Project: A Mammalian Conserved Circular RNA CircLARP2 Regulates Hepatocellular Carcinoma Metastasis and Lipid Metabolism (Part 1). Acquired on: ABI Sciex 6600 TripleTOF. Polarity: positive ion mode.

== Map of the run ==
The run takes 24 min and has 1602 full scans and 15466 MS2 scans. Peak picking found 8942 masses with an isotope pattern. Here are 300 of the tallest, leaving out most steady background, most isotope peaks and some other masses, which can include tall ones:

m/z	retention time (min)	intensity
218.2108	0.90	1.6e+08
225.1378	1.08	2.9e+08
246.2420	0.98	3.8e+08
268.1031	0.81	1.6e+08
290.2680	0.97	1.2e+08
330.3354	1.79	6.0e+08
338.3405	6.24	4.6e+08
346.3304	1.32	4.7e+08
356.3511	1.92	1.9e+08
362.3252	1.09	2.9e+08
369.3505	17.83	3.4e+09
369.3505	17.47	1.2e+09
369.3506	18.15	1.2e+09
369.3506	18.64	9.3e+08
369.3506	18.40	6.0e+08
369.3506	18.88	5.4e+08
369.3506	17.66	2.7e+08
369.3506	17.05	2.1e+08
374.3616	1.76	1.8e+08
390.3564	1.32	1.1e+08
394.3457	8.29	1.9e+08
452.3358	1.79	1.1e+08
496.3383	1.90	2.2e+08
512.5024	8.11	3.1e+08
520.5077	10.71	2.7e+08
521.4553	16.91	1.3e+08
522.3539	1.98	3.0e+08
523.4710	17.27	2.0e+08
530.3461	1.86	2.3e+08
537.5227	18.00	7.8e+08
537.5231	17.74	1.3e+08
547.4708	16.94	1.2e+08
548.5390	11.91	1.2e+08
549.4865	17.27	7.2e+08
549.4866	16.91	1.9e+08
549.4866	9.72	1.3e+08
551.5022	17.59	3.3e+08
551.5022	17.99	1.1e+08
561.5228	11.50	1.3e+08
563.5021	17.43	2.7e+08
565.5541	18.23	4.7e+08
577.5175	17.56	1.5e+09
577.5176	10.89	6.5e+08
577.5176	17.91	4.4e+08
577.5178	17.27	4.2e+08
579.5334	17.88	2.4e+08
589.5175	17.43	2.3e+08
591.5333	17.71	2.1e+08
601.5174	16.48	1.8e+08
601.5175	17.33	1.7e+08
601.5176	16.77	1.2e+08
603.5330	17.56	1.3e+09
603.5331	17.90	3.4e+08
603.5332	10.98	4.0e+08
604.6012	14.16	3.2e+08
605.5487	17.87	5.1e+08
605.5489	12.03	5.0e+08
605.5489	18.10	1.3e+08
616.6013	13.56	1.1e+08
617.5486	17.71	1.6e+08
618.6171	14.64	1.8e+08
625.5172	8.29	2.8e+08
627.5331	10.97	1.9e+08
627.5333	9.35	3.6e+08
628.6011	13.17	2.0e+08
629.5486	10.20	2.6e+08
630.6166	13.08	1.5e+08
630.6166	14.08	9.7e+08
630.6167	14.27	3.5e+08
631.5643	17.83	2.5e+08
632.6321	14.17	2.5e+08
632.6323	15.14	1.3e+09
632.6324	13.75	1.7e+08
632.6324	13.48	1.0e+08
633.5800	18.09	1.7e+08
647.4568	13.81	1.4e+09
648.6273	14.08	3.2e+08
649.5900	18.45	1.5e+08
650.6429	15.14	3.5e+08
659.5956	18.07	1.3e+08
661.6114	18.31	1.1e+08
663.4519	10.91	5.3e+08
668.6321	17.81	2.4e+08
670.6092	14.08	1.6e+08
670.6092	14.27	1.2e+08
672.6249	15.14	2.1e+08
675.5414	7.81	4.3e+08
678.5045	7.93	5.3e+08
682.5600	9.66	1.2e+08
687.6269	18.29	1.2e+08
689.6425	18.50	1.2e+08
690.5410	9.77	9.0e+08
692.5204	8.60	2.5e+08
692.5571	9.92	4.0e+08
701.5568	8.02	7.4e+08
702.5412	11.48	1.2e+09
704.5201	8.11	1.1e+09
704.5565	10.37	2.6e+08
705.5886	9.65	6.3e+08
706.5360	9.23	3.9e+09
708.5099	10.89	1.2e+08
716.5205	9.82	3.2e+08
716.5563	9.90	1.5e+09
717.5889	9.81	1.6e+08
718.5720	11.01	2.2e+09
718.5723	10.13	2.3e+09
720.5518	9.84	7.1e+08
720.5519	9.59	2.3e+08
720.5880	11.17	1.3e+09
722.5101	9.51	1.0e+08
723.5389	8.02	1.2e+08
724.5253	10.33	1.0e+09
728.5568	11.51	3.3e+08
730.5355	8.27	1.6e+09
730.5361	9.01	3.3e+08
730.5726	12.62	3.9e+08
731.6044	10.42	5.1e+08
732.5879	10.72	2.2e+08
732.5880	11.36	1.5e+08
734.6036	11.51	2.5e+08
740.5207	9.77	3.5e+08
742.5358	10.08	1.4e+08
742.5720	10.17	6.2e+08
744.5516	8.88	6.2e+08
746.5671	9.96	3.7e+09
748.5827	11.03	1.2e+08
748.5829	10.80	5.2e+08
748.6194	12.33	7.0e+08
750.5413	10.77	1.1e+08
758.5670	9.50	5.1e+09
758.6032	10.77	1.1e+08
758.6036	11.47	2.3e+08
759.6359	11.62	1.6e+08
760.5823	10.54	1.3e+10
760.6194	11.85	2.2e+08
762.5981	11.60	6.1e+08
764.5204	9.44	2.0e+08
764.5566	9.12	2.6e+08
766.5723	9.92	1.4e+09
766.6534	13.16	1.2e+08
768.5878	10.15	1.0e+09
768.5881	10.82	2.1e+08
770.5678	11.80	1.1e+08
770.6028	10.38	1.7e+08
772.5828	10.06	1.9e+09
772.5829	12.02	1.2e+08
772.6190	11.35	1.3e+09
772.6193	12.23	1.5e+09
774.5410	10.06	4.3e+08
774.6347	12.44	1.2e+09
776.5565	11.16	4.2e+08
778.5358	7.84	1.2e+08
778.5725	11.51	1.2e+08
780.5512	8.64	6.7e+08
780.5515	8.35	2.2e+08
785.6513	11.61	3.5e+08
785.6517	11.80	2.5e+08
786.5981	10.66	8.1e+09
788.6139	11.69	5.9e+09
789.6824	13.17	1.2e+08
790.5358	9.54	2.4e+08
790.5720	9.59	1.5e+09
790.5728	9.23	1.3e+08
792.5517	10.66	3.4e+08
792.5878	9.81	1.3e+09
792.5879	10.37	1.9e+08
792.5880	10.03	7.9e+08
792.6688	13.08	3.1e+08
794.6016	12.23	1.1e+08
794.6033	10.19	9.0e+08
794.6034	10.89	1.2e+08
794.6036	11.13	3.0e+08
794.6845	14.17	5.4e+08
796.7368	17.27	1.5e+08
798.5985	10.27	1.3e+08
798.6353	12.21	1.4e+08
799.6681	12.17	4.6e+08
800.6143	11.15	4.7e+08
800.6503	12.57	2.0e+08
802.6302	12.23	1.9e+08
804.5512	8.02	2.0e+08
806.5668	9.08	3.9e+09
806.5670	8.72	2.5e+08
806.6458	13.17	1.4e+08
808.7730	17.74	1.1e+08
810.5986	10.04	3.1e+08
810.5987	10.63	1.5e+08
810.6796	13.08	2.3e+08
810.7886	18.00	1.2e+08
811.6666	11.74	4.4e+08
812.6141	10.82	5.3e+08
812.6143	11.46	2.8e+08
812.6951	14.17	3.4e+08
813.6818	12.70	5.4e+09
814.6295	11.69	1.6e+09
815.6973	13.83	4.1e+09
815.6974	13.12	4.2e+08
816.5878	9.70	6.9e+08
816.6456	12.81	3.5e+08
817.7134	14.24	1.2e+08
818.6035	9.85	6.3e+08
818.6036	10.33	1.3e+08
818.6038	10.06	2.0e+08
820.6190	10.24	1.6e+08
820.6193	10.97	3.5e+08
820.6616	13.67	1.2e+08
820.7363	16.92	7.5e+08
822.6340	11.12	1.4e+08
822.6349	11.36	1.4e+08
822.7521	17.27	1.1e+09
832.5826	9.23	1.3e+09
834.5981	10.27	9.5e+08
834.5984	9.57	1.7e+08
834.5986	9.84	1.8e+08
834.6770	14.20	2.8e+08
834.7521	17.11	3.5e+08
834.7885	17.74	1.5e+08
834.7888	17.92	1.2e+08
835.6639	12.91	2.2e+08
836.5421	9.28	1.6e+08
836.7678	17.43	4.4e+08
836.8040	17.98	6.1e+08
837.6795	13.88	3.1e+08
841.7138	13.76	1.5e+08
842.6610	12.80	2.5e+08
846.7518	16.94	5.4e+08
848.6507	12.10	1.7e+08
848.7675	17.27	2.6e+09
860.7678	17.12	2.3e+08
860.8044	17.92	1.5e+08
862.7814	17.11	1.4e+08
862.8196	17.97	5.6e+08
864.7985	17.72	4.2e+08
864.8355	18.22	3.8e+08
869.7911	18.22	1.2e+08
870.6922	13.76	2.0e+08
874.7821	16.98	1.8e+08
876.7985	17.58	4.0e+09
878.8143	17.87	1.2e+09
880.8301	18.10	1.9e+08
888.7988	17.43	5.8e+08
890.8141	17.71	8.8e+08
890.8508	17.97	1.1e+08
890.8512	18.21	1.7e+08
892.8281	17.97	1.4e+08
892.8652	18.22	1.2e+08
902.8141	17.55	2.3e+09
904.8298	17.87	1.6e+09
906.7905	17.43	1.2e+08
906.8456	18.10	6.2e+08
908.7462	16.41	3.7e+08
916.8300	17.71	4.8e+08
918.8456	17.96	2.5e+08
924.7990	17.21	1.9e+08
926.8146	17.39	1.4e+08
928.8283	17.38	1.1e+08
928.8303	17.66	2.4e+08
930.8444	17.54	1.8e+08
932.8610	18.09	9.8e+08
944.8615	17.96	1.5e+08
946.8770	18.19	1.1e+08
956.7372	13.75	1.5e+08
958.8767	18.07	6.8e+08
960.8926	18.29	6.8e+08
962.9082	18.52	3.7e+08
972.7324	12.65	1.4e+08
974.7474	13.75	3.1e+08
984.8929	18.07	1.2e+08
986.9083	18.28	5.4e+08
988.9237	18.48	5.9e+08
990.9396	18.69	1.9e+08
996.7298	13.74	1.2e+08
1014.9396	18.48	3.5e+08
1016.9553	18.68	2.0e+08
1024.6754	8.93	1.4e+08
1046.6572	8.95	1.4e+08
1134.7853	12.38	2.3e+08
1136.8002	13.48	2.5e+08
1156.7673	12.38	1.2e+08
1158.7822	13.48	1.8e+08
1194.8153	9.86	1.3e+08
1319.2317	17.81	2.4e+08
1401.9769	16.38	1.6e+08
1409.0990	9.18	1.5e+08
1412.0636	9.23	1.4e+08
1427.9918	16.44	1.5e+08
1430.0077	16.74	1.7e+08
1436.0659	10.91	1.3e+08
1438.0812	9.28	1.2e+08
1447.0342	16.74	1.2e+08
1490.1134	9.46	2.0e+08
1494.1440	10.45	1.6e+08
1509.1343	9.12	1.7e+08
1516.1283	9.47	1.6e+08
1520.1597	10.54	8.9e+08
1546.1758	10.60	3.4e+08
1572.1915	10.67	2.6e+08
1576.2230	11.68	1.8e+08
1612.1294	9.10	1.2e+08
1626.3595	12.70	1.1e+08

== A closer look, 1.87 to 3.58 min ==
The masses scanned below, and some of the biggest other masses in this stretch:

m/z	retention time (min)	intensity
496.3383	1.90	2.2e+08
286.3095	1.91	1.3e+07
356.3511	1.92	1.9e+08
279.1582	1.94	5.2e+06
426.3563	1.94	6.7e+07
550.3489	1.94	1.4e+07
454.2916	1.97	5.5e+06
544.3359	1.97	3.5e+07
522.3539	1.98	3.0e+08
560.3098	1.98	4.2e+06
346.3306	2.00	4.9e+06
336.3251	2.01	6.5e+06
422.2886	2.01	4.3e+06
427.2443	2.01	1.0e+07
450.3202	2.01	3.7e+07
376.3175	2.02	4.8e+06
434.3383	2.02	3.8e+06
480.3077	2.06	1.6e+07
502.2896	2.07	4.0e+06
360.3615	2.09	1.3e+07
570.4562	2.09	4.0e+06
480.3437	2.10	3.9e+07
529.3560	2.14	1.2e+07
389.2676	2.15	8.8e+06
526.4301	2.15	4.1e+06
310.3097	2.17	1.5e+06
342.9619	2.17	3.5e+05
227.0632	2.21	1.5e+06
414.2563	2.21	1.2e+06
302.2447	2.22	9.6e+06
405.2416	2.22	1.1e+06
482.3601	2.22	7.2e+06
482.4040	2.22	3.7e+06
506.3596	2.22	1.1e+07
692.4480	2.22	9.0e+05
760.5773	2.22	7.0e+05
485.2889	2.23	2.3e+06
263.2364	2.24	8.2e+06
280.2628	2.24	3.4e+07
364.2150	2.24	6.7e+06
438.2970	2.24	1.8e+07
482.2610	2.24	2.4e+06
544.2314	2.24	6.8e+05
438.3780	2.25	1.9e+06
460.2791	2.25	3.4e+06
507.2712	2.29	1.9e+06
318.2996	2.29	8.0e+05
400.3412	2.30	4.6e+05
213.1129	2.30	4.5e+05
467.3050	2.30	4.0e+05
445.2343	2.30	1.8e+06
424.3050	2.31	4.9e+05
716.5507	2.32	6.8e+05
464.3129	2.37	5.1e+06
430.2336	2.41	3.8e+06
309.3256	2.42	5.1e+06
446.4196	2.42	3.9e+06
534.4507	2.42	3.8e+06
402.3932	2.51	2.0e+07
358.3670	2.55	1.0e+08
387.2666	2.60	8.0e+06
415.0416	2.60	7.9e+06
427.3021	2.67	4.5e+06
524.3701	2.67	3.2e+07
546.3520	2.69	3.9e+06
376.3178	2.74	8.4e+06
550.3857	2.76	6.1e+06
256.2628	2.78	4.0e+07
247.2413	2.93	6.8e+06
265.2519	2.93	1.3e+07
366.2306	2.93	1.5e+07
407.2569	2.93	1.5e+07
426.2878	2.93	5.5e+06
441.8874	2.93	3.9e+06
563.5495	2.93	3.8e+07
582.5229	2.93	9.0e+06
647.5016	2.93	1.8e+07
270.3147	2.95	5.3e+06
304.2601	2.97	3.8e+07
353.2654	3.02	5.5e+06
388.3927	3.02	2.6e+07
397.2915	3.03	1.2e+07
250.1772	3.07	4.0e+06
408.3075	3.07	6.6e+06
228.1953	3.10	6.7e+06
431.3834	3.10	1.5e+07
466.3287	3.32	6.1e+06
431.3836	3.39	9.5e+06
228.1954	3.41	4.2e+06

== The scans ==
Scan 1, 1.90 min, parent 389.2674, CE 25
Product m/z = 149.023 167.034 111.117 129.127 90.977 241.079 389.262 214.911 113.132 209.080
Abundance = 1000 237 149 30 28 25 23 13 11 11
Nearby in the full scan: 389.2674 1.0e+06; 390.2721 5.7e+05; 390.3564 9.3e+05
Composition C24H37O4+; not identified further. Confidence 0.99. Class: Benzene and substituted derivatives.
Peak formulas, by exact mass: 167.034 C8H7O4+; 149.023 C8H5O3+; 111.117 C8H15+

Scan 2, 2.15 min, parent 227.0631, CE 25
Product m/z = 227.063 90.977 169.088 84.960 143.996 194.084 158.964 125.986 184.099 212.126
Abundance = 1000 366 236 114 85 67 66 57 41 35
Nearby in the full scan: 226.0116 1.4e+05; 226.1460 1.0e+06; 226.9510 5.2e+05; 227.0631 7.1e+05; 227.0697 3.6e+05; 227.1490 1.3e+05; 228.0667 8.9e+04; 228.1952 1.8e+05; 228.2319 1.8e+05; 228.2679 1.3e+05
Ion formula probably C13H11N2S+. The spectrum may be mixed.

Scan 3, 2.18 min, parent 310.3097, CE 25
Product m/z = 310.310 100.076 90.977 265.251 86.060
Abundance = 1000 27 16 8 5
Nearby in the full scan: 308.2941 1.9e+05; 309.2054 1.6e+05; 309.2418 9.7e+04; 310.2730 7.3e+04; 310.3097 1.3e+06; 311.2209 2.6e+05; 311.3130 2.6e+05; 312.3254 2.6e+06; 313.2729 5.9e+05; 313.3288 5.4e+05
Ion C20H40NO+, likely [M+H]+ of C20H39NO; structure open. Confidence 0.78.
Peak formulas, by exact mass: 310.310 C20H40NO+ (precursor); 100.076 C5H10NO+; 86.060 C4H8NO+

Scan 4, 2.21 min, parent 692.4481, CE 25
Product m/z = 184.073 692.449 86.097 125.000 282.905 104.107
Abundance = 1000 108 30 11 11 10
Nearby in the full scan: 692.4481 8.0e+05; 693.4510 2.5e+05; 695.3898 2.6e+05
Ion formula probably C35H67NO10P+.
Peak formulas, by exact mass: 692.449 C35H67NO10P+ (precursor); 184.073 C5H15NO4P+

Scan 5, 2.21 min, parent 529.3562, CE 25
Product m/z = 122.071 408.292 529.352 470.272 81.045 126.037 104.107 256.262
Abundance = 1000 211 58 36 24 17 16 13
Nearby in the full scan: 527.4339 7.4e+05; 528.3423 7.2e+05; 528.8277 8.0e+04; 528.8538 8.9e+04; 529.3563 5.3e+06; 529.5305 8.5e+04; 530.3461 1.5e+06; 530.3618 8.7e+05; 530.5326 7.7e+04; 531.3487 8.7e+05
Ion C30H49N4O2S+, likely [M]+ of C30H49N4O2S; structure open. Confidence 0.87. Class: Diazines.
Peak formulas, by exact mass: 529.352 C30H49N4O2S+ (precursor); 122.071 C6H8N3+
Ranked candidates for C30H49N4O2S [M]+: 0.14 CCCCCCCCC=CCCCCCCCC(=O)OCCc1sc[n+](Cc2cnc(C)nc2N)c1C (in silico); 0.86 not listed

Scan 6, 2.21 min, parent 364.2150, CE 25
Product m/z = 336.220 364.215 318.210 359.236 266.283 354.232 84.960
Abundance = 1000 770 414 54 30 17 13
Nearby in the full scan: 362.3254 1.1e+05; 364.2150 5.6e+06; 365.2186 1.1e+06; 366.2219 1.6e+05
Precursor loses CO to 336.220, CH2O2 to 318.210. Candidate ion formulas, none certain: C17H34NO5S+ 0.65. If right, neutral C17H33NO5S, [M+H]+. Under C17H34NO5S+: fragment formulas: 336.220 C16H34NO4S+, 318.210 C16H32NO3S+.

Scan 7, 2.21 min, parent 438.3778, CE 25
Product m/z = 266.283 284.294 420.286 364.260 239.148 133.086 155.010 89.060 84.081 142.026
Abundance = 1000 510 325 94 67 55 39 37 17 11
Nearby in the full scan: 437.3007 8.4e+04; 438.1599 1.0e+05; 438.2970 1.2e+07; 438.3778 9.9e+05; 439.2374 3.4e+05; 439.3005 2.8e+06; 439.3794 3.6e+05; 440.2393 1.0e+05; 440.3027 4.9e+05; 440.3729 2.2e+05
Ion formula probably C23H52NO6+. The call may need more than this one scan. The spectrum may be mixed.

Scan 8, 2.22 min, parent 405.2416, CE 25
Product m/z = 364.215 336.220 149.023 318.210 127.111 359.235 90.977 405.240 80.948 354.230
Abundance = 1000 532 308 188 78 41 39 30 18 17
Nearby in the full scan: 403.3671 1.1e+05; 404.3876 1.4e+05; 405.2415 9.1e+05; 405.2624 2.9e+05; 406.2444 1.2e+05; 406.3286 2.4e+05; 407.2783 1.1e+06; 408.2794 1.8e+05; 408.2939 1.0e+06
By mass alone: 149.023 C8H5O3+, 127.111 C8H15O+. Candidate ion formulas, none certain: C19H37N2O5S+ 0.31.

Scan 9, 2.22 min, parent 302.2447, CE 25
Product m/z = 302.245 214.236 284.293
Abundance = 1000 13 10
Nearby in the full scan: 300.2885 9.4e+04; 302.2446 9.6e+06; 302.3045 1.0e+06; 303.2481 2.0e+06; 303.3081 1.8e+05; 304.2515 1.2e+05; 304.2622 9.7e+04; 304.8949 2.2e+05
Composition C18H33NNaO+; not identified further. Another ion of the same compound would help confirm this.

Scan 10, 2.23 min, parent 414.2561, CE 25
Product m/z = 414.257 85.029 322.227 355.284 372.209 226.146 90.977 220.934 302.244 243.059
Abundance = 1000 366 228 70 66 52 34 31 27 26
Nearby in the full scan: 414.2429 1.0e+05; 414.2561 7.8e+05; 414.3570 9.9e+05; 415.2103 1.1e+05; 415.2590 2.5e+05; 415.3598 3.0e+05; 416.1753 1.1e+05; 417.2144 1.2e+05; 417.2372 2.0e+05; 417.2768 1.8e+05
By mass alone: 85.029 C4H5O2+. The spectrum may be mixed.

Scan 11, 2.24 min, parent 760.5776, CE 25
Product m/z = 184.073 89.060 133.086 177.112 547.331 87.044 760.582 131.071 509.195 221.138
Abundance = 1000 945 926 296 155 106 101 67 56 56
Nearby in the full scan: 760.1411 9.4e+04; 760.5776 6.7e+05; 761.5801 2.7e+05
By mass alone: 133.086 C6H13O3+, 131.071 C6H11O3+, 89.060 C4H9O2+, 87.044 C4H7O2+.

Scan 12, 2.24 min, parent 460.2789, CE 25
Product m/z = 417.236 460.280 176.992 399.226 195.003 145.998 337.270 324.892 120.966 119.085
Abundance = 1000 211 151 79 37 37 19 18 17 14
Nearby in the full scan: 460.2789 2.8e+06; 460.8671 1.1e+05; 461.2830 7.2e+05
Tentatively the lipid LPE O-16:1 (C21H44NO6P, [M+Na]+). Confidence 0.54.
Peak formulas, by exact mass: 460.280 C21H44NNaO6P+ (precursor); 417.236 C19H39NaO6P+; 399.226 C19H37NaO5P+; 176.992 C3H7NaO5P+

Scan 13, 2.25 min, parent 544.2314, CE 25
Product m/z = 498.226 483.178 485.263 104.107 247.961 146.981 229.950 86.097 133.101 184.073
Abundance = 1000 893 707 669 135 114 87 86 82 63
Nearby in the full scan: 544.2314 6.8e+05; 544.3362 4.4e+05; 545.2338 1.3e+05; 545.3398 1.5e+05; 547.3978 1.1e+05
By mass alone: 133.101 C10H13+, 104.107 C5H14NO+, 86.097 C5H12N+.

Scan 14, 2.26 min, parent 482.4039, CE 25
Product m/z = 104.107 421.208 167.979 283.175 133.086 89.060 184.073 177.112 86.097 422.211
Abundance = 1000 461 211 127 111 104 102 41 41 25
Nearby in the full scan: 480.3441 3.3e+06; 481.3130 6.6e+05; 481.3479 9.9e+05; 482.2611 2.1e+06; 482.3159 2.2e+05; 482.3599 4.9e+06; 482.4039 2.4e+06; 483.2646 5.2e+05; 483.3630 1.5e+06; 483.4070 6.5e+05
Ion formula probably C25H56NO7+. Confidence 0.75. The spectrum may be mixed.
Peak formulas, by exact mass: 283.175 C12H27O7+

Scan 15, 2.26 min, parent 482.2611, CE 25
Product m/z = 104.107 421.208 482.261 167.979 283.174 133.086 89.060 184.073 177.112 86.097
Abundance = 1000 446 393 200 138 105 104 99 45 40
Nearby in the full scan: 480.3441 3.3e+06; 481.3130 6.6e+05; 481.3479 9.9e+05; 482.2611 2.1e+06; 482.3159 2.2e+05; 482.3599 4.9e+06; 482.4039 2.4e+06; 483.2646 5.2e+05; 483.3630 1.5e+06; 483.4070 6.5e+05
Comes out with scan 12, and the two masses fit one molecule, C21H44NO6P, as [M+Na]+ there and [M+2Na-H]+ here. From this scan alone: By mass alone: 133.086 C6H13O3+, 104.107 C5H14NO+, 89.060 C4H9O2+. The spectrum may be mixed.

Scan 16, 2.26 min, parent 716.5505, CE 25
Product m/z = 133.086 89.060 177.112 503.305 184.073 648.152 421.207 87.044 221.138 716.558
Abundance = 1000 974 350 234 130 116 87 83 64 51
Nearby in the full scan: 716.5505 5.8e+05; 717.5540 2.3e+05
Ion C36H78NO12+, likely [M+NH4]+ of C36H74O12; structure open. Confidence 0.75. Class: Organooxygen compounds.
Peak formulas, by exact mass: 716.558 C36H78NO12+ (precursor); 503.305 C22H47O12+; 221.138 C10H21O5+; 177.112 C8H17O4+; 133.086 C6H13O3+; 89.060 C4H9O2+; 87.044 C4H7O2+
Ranked candidates for C36H74O12 [M+NH4]+: 0.46 CCCCCCCCCCCCCCOCCOCCOCCOCCOCCOCCOCCOCCOCCOCCOCCO; 0.54 not listed

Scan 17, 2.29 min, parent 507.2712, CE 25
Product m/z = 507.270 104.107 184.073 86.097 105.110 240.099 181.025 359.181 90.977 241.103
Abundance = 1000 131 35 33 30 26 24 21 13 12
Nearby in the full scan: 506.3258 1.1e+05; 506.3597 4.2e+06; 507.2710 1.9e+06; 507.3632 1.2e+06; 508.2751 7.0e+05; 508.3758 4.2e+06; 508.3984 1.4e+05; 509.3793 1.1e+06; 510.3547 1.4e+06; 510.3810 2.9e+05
By mass alone: 104.107 C5H14NO+, 86.097 C5H12N+.

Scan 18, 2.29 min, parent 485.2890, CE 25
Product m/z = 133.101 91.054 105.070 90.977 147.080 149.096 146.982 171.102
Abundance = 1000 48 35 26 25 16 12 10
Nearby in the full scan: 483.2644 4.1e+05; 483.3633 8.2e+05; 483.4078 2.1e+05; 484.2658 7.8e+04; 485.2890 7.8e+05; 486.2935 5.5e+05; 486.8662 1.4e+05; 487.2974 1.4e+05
By mass alone: 133.101 C10H13+. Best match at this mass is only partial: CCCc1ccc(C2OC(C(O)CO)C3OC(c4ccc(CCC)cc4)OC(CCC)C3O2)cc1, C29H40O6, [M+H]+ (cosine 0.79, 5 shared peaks).

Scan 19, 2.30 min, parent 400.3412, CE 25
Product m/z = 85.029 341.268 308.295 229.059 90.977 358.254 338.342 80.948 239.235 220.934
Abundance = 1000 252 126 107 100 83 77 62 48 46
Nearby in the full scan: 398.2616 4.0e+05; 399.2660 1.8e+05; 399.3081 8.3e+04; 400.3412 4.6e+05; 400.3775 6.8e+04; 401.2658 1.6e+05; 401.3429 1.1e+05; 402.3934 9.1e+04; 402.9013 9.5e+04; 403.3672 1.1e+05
Precursor loses C3H9N to 341.268. Candidate ion formulas, none certain: C23H46NO4+ 0.87. Under C23H46NO4+: assigned ions: 341.268 C20H37O4+, 338.342 C22H44NO+, 308.295 C20H38NO+, 85.029 C4H5O2+.

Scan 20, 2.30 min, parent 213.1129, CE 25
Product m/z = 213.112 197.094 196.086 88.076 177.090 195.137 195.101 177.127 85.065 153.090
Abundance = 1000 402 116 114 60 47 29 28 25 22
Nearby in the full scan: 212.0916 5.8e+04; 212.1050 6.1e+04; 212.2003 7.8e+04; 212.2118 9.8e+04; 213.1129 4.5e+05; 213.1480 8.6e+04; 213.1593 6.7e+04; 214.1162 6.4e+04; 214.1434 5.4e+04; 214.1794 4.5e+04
Ion C12H13N4+, likely [M+H]+ of C12H12N4; structure open. Confidence 0.86.
Peak formulas, by exact mass: 213.112 C12H13N4+ (precursor); 197.094 C12H11N3+•; 196.086 C12H10N3+
Ranked candidates for C12H12N4 [M+H]+: 0.13 carbazole-3,6,9-triamine, Nc1ccc2c(c1)c1cc(N)ccc1n2N; 0.10 carbazole-2,7,9-triamine, Nc1ccc2c3ccc(N)cc3n(N)c2c1; 0.05 5,10-dihydrophenazine-2,8-diamine, Nc1ccc2c(c1)Nc1cc(N)ccc1N2; 0.05 biphenylene-2,3,6,7-tetramine, Nc1cc2c(cc1N)-c1cc(N)c(N)cc1-2; 0.67 not listed

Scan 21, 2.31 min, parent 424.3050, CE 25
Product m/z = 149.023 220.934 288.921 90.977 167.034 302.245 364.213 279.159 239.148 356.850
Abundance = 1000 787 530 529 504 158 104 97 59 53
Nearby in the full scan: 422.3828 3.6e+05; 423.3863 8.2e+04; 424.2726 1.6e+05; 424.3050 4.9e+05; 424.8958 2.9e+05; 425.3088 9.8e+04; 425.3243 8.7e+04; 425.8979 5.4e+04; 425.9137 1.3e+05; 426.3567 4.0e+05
Ion C24H42NO5+, likely [M+NH4]+ of C24H38O5; structure open. Some main peaks are unassigned, so the spectrum may be mixed.

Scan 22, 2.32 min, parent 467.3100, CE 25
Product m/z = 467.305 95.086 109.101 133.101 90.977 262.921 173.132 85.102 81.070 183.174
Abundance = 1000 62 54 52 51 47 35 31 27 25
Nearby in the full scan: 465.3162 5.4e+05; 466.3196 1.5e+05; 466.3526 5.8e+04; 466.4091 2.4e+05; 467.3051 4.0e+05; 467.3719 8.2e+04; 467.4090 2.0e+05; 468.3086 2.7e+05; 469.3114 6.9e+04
By mass alone: 173.132 C13H17+, 133.101 C10H13+, 109.101 C8H13+, 95.086 C7H11+, 85.102 C6H13+, 81.070 C6H9+. Candidate ion formulas, none certain: C25H43N2O6+ 0.40.

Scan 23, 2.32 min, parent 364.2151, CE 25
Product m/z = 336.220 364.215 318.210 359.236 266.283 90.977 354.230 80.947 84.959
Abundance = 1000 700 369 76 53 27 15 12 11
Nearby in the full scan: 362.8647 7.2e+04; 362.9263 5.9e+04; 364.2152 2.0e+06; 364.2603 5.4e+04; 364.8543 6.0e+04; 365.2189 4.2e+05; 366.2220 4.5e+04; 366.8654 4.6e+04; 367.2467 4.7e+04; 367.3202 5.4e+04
Precursor loses CO to 336.220, CH2O2 to 318.210. Candidate ion formulas, none certain: C17H34NO5S+ 0.42.

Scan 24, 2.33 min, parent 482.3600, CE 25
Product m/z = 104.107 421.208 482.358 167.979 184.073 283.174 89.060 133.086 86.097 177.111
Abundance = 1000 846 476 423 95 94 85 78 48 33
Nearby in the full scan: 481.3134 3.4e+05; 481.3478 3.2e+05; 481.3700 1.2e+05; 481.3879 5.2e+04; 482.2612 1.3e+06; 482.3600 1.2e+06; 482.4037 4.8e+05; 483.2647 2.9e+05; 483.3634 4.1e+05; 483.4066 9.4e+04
Likely the lipid LPC O-16:0 (C24H52NO6P, [M+H]+). The spectrum may be mixed.

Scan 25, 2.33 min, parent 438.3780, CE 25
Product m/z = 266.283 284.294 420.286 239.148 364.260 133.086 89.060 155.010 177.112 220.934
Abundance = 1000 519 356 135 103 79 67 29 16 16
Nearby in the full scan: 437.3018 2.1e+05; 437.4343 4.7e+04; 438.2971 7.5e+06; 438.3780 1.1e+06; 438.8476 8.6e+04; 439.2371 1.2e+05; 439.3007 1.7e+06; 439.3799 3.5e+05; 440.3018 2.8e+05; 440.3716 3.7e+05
Ion formula probably C23H52NO6+. The call may need more than this one scan. The spectrum may be mixed.

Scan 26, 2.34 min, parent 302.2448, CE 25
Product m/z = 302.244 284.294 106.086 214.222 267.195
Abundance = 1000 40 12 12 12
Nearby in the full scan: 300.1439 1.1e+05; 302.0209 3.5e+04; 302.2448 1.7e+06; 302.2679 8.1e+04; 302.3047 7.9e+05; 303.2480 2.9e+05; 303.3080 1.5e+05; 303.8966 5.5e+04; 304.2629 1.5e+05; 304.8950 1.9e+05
Composition C18H33NNaO+; not identified further. Another ion of the same compound would help confirm this.

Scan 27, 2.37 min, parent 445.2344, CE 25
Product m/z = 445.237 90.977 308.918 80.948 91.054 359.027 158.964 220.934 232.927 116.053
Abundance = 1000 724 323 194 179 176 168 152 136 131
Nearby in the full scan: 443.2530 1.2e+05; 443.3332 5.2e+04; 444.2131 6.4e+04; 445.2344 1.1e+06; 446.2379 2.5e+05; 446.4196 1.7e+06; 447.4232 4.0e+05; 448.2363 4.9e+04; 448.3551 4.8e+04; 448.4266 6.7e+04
Composition C24H38KO5+; not identified further. Another ion of the same compound would help confirm this. Some main peaks are unassigned, so the spectrum may be mixed.

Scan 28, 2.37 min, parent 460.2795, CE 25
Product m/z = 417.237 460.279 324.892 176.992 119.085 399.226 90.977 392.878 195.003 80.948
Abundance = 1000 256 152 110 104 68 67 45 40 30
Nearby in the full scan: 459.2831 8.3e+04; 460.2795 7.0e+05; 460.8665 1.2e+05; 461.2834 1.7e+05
Tentatively the lipid LPE O-16:1 (C21H44NO6P, [M+Na]+). Confidence 0.52.
Peak formulas, by exact mass: 460.279 C21H44NNaO6P+ (precursor); 417.237 C19H39NaO6P+; 176.992 C3H7NaO5P+; 119.085 C9H11+

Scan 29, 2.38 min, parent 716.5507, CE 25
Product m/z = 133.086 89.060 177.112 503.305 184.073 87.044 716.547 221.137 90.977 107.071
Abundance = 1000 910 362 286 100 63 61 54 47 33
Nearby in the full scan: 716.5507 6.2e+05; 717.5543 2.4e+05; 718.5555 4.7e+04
Ion C36H78NO12+, likely [M+NH4]+ of C36H74O12; structure open. Confidence 0.76. Class: Organooxygen compounds.
Peak formulas, by exact mass: 716.547 C36H78NO12+ (precursor); 177.112 C8H17O4+; 133.086 C6H13O3+; 89.060 C4H9O2+; 87.044 C4H7O2+
Ranked candidates for C36H74O12 [M+NH4]+: 0.46 CCCCCCCCCCCCCCOCCOCCOCCOCCOCCOCCOCCOCCOCCOCCOCCO; 0.54 not listed

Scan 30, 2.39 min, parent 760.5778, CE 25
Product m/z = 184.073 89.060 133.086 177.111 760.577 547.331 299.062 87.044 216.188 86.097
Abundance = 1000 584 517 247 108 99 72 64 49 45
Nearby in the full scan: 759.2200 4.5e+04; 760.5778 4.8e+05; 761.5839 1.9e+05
By mass alone: 133.086 C6H13O3+, 89.060 C4H9O2+, 87.044 C4H7O2+.

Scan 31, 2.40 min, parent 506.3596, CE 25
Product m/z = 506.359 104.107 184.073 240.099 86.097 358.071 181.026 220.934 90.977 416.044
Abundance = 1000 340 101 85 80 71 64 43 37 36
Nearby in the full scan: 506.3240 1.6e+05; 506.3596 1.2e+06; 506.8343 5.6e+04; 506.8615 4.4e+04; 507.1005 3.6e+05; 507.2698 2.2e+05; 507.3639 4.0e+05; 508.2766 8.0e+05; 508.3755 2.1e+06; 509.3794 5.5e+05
Ion C26H53NO6P+, likely [M+H]+ of C26H52NO6P; structure open. Confidence 0.87. Class: Glycerophospholipids.
Peak formulas, by exact mass: 506.359 C26H53NO6P+ (precursor); 240.099 C8H19NO5P+; 184.073 C5H15NO4P+; 181.026 C5H10O5P+; 104.107 C5H14NO+; 86.097 C5H12N+

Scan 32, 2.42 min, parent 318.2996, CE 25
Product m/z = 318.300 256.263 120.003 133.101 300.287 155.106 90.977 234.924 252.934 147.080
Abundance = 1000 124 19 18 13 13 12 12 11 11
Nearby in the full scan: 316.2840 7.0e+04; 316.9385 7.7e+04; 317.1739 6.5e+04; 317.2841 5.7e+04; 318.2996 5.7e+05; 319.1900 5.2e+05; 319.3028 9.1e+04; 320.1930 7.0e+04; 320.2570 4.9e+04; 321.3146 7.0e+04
Ion C18H40NO3+, likely [M+H]+ of C18H39NO3; structure open. Confidence 0.79.
Peak formulas, by exact mass: 318.300 C18H40NO3+ (precursor); 256.263 C16H34NO+; 155.106 C9H15O2+; 133.101 C10H13+

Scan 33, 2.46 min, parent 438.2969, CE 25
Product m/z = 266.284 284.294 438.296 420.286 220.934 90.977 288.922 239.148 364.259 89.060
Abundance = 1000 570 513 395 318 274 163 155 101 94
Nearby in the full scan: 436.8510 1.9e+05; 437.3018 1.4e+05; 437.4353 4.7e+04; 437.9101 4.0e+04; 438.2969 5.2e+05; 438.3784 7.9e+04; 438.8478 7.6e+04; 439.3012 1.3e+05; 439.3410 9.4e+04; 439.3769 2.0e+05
This mass peaks at the same time as that of scan 12, and together they fit one molecule, C21H44NO6P, as [M+Na]+ there and [M+H]+ here. Likely the lipid LPE O-16:1 (C21H44NO6P, [M+H]+). Confidence 0.88.
Peak formulas, by exact mass: 438.296 C21H45NO6P+ (precursor); 420.286 C21H43NO5P+; 284.294 C18H38NO+; 266.284 C18H36N+

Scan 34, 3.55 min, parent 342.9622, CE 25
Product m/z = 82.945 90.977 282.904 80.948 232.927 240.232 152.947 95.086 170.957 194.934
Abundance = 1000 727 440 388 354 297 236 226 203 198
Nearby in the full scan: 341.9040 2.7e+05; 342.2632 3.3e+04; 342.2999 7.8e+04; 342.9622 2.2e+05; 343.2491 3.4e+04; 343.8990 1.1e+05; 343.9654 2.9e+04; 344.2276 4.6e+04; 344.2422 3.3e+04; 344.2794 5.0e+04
Likely inorganic or metal-containing ion. Confidence 0.80.

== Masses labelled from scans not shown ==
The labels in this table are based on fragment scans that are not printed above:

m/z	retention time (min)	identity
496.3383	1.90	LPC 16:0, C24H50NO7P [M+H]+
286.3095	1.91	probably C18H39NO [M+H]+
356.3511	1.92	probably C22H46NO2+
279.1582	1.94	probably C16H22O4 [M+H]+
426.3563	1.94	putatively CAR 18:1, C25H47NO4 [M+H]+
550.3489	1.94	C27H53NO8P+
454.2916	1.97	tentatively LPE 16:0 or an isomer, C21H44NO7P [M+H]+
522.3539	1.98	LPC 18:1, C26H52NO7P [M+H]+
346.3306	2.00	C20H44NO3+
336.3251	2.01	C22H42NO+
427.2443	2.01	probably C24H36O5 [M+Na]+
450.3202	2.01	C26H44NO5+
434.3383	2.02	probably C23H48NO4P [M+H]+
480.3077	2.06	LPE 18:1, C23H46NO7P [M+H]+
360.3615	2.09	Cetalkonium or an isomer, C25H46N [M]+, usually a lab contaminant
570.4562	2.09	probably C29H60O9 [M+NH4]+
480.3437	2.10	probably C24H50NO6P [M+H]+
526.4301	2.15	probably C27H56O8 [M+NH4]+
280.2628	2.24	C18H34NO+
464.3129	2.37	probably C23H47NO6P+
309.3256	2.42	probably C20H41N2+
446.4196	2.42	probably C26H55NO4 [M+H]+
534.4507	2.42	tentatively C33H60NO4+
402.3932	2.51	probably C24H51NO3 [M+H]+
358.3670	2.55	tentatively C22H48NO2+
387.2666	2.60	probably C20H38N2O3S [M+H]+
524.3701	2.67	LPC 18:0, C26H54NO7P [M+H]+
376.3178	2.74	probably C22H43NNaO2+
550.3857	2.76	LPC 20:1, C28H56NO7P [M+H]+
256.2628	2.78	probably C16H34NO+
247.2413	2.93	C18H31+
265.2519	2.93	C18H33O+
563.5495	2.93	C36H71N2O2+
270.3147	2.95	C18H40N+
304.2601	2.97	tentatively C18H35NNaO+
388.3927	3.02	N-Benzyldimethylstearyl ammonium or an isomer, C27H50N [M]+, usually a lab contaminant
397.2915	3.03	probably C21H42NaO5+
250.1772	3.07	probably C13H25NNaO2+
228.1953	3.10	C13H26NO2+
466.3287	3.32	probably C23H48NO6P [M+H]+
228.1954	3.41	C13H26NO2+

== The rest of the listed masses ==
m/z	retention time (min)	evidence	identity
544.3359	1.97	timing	probably [M+Na]+ of the molecule that gives 522.3539 (LPC 18:1)
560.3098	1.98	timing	probably [M+K]+ of the molecule that gives 522.3539 (LPC 18:1)
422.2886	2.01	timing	probably [M+NH4]+ of the molecule that gives 427.2443 (C24H36O5)
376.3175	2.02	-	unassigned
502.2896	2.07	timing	probably [M+Na]+ of the molecule that gives 480.3077 (LPE 18:1)
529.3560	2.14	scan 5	probably C30H49N4O2S [M]+
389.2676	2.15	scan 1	C24H37O4+
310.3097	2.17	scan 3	probably C20H39NO [M+H]+
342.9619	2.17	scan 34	probably an inorganic or metal-containing ion
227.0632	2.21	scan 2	tentatively C13H11N2S+ (the spectrum may be mixed)
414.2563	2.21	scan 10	unassigned
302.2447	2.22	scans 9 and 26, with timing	probably [M+Na]+ of the molecule that gives 280.2628 (C18H33NO)
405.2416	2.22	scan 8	unassigned
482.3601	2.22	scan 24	likely LPC O-16:0, C24H52NO6P [M+H]+ (the spectrum may be mixed)
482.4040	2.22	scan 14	tentatively C25H56NO7+ (the spectrum may be mixed)
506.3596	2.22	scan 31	probably C26H52NO6P [M+H]+
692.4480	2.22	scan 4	tentatively C35H67NO10P+
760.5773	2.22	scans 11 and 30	unassigned
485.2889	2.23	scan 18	unassigned
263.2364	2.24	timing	probably [M+H-NH3]+ of the molecule that gives 280.2628 (C18H33NO)
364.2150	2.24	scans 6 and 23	unassigned
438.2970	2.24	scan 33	likely LPE O-16:1, C21H44NO6P [M+H]+
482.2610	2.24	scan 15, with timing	probably [M+2Na-H]+ of the molecule that gives 438.2970 (likely LPE O-16:1)
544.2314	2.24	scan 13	unassigned
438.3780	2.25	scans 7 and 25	tentatively C23H52NO6+ (the spectrum may be mixed)
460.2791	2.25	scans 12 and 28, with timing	probably [M+Na]+ of the molecule that gives 438.2970 (likely LPE O-16:1)
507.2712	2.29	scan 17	unassigned
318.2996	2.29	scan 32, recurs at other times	probably C18H39NO3 [M+H]+ (perhaps background, or a peak's tail)
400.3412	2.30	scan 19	unassigned
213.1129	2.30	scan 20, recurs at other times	probably C12H12N4 [M+H]+ (perhaps background, or a peak's tail)
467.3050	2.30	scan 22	unassigned
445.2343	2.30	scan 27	probably C24H38KO5+ (the spectrum may be mixed)
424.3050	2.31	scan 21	probably C24H38O5 [M+NH4]+ (the spectrum may be mixed)
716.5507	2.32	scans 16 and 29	probably C36H74O12 [M+NH4]+
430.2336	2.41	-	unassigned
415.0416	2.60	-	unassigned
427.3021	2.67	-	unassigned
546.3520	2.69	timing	probably [M+Na]+ of the molecule that gives 524.3701 (LPC 18:0)
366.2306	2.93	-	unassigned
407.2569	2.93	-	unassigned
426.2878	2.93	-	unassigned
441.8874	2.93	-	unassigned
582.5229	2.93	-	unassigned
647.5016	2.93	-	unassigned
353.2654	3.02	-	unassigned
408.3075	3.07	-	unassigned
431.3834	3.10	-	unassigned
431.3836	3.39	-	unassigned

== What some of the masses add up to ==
- At 1.98 min, 3 masses probably come from one molecule, LPC 18:1 (C26H52NO7P): 522.3539 [M+H]+, 544.3359 [M+Na]+ and 560.3098 [M+K]+.
- At 2.01 min, 2 masses probably come from one molecule, C24H36O5: 427.2443 [M+Na]+ and 422.2886 [M+NH4]+.
- At 2.06 min, 2 masses probably come from one molecule, LPE 18:1 (C23H46NO7P): 480.3077 [M+H]+ and 502.2896 [M+Na]+.
- At 2.24 min, 3 masses probably come from one molecule, likely LPE O-16:1 (C21H44NO6P): 438.2970 [M+H]+, 460.2791 [M+Na]+ and 482.2610 [M+2Na-H]+.
- At 2.24 min, 3 masses probably come from one molecule, C18H33NO: 280.2628 [M+H]+, 302.2447 [M+Na]+ and 263.2364 [M+H-NH3]+.
- At 2.67 min, 2 masses probably come from one molecule, LPC 18:0 (C26H54NO7P): 524.3701 [M+H]+ and 546.3520 [M+Na]+.